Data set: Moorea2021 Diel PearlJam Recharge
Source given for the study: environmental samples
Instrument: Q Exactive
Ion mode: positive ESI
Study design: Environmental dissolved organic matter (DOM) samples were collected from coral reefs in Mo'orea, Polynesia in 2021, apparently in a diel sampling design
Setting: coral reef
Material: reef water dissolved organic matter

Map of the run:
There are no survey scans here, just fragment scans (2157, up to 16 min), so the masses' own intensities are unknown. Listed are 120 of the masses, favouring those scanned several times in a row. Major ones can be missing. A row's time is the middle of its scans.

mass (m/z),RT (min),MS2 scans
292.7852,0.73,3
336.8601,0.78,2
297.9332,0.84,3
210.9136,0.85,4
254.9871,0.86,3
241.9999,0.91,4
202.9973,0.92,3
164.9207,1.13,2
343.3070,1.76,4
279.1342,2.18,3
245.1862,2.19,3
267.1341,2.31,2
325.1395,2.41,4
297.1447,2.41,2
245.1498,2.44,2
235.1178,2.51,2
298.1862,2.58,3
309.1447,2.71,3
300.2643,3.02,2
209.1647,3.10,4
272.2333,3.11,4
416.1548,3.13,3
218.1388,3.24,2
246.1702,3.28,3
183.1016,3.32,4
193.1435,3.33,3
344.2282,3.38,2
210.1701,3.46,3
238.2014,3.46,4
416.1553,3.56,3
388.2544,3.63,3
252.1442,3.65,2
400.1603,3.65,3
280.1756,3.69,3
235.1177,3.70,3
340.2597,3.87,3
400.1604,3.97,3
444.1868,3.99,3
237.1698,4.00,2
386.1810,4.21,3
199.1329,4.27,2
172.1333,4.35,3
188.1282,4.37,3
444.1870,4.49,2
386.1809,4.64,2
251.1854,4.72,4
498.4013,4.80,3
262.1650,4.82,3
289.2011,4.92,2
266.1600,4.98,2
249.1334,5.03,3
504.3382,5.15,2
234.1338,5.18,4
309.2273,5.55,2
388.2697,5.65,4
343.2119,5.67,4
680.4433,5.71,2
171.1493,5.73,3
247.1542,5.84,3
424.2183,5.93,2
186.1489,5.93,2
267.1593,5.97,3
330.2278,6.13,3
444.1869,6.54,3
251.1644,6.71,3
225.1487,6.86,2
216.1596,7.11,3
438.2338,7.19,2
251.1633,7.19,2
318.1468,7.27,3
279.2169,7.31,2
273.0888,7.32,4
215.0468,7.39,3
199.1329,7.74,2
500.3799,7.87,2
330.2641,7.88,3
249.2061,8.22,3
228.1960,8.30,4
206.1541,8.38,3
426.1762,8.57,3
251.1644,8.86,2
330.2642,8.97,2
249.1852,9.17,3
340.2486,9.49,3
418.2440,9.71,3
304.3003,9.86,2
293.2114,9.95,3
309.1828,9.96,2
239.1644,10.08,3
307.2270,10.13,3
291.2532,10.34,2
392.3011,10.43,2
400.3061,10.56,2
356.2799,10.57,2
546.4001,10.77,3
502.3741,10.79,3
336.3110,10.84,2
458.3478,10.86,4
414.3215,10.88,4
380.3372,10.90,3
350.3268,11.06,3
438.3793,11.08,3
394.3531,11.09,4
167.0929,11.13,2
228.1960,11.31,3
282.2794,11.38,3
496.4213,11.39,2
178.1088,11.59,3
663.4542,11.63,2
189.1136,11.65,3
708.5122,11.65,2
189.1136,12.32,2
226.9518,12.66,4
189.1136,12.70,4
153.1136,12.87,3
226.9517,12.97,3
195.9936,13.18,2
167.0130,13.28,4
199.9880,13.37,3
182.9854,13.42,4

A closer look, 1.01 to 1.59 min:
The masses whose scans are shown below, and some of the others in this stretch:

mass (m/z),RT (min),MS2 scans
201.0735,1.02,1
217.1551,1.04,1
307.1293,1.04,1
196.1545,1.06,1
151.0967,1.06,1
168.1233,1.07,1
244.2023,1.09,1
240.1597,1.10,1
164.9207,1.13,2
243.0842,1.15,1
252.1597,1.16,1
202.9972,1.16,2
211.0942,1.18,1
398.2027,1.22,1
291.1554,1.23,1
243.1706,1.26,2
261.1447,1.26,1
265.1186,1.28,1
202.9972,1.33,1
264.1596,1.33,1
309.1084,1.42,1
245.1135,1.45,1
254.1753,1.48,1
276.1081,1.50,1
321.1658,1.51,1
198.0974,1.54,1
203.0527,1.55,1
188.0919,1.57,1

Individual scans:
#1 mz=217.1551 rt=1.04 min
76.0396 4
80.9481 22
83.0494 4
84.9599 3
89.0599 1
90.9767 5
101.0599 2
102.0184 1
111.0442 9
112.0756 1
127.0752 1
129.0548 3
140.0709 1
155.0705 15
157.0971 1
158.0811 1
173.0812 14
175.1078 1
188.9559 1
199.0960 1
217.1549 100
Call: Low-mass fragments fit 129.0548 C6H9O3+, 101.0599 C5H9O2+, 89.0599 C4H9O2+, 83.0494 C5H7O+, 76.0396 C2H6NO2+.

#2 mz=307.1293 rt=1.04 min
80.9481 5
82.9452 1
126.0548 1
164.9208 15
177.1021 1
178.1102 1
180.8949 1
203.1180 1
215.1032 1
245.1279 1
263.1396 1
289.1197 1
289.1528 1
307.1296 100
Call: Composition C15H19N2O5+; not identified further. This scan alone may not settle the call.

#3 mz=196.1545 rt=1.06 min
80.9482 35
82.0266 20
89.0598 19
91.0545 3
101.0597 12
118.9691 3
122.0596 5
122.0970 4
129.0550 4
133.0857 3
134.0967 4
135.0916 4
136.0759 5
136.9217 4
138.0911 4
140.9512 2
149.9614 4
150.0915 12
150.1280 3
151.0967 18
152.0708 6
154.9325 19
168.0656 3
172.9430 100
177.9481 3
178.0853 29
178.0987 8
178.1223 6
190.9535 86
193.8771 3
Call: Ion formula probably C8H22NO4+. This scan alone may not settle the call.

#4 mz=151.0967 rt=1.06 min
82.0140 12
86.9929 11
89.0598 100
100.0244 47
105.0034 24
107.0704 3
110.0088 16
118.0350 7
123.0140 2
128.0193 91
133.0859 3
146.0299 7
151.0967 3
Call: [M+H]+ of C6H14O4, probably Triethylene glycol, OCCOCCOCCO. Some main peaks are unassigned, so the spectrum may be mixed.

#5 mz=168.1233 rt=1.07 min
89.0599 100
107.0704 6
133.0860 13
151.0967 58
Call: Elutes with scan 4, and the two masses fit one molecule, C6H14O4, as [M+H]+ there and [M+NH4]+ here. [M+NH4]+ of C6H14O4, probably Triethylene glycol, OCCOCCOCCO. Class: Organooxygen compounds.
Candidates for C6H14O4 [M+NH4]+, with the chance of each:
- Triethylene glycol, OCCOCCOCCO 80%
- other 20%
Fragment ions:
- m/z 151.0967 C6H15O4+ loss of NH3
- m/z 133.0860 C6H13O3+ loss of H2O + NH3
- m/z 107.0704 C4H11O3+ (piece *OCCOCCO)
- m/z 89.0599 C4H9O2+ (piece *CCOCCO)

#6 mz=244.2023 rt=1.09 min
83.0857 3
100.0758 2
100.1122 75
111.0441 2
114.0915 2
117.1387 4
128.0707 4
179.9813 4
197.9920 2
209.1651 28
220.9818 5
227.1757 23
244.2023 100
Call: Tentatively N'-(6-aminohexyl)hexanediamide, NCCCCCCNC(=O)CCCCC(N)=O (C12H25N3O2, [M+H]+).
Candidates for C12H25N3O2 [M+H]+, with the chance of each:
- N'-(6-aminohexyl)hexanediamide, NCCCCCCNC(=O)CCCCC(N)=O 52%
- other 48%
Fragment ions:
- m/z 244.2023 C12H26N3O2+ precursor
- m/z 227.1757 C12H23N2O2+ loss of NH3
- m/z 209.1651 C12H21N2O+ loss of H2O + NH3
- m/z 128.0707 C6H10NO2+ loss of C6H16N2
- m/z 117.1387 C6H17N2+ loss of C6H9NO2
- m/z 100.1122 C6H14N+ loss of C6H12N2O2

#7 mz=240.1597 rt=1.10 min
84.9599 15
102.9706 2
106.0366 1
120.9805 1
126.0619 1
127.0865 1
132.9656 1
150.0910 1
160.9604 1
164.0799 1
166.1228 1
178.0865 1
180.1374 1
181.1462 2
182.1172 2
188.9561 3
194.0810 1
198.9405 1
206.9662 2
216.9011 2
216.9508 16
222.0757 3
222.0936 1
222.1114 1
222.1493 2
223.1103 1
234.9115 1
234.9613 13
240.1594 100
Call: Ion formula probably C13H22NO3+. This scan alone may not settle the call.

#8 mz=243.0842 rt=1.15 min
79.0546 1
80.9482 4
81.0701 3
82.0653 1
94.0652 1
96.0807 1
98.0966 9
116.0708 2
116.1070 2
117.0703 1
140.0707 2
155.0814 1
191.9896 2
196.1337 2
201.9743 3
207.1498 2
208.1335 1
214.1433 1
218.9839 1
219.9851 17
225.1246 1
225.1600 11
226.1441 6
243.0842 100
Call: Ion formula probably C9H16NaO6+. This ion alone may not settle the call.

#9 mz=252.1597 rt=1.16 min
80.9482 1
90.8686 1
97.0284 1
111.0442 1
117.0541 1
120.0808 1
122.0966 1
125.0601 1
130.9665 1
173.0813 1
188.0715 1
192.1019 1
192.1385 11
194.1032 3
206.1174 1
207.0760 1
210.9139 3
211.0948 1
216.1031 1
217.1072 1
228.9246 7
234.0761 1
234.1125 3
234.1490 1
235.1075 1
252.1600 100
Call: Ion formula probably C14H22NO3+.

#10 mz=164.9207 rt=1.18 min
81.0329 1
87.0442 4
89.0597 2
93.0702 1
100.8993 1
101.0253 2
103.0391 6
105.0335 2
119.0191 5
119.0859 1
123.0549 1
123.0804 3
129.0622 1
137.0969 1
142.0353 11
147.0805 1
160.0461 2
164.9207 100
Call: Not annotated.

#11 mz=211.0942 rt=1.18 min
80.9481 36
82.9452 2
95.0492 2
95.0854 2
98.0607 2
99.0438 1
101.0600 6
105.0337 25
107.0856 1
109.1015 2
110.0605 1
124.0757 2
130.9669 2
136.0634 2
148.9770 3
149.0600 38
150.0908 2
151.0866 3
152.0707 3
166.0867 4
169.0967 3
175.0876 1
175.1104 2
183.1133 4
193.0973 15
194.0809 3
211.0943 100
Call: Composition C9H16NaO4+; not identified further.

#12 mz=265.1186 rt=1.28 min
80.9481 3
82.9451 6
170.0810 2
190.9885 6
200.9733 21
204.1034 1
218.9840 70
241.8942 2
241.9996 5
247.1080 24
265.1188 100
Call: Composition C13H17N2O4+; not identified further. This scan alone may not settle the call.

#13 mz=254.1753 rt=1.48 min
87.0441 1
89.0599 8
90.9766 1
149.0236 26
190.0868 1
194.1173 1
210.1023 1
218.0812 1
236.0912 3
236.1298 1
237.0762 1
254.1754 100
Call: Ion formula probably C14H24NO3+. This scan alone may not settle the call.

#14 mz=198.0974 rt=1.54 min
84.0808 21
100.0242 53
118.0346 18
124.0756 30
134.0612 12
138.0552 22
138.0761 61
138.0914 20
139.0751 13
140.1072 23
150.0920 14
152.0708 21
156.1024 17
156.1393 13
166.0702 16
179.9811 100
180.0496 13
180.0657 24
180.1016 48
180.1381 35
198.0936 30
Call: Ion formula probably C6H16NO6+. The call may need more than this one scan.

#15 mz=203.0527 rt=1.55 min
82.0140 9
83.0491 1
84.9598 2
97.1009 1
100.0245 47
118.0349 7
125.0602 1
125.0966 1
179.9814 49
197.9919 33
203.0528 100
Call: Ion formula probably C6H12NaO6+. The call may need more than this one scan. Some main peaks are unassigned, so the spectrum may be mixed.

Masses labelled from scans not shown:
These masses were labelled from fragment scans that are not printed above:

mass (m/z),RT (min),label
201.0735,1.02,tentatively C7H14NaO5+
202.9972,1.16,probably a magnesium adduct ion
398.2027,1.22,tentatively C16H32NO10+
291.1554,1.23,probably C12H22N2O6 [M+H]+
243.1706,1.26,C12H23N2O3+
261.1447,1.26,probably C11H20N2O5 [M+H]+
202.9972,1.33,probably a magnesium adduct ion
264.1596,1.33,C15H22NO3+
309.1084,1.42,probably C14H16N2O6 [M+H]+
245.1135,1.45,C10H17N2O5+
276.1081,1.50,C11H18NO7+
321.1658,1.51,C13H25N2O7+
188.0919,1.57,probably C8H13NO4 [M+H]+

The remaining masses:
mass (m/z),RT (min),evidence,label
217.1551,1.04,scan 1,unknown
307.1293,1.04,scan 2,probably C15H19N2O5+
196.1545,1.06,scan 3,tentatively C8H22NO4+
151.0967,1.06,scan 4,"likely Triethylene glycol, C6H14O4 [M+H]+ (the spectrum may be mixed), usually a lab contaminant"
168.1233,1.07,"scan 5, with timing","probably [M+NH4]+ of the molecule that gives 151.0967 (likely Triethylene glycol), usually a lab contaminant"
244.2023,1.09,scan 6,"tentatively N'-(6-aminohexyl)hexanediamide, C12H25N3O2 [M+H]+, usually a lab contaminant"
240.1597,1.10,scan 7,tentatively C13H22NO3+
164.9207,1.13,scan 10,unknown
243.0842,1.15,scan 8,tentatively C9H16NaO6+
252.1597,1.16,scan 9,tentatively C14H22NO3+
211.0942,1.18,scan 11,probably C9H16NaO4+
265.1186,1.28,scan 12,probably C13H17N2O4+
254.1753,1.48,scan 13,tentatively C14H24NO3+
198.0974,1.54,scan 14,tentatively C6H16NO6+
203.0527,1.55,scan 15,tentatively C6H12NaO6+ (the spectrum may be mixed)

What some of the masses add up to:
- At 1.06 min, 2 masses probably come from one molecule, likely Triethylene glycol (C6H14O4), usually a lab contaminant: 151.0967 [M+H]+ and 168.1233 [M+NH4]+.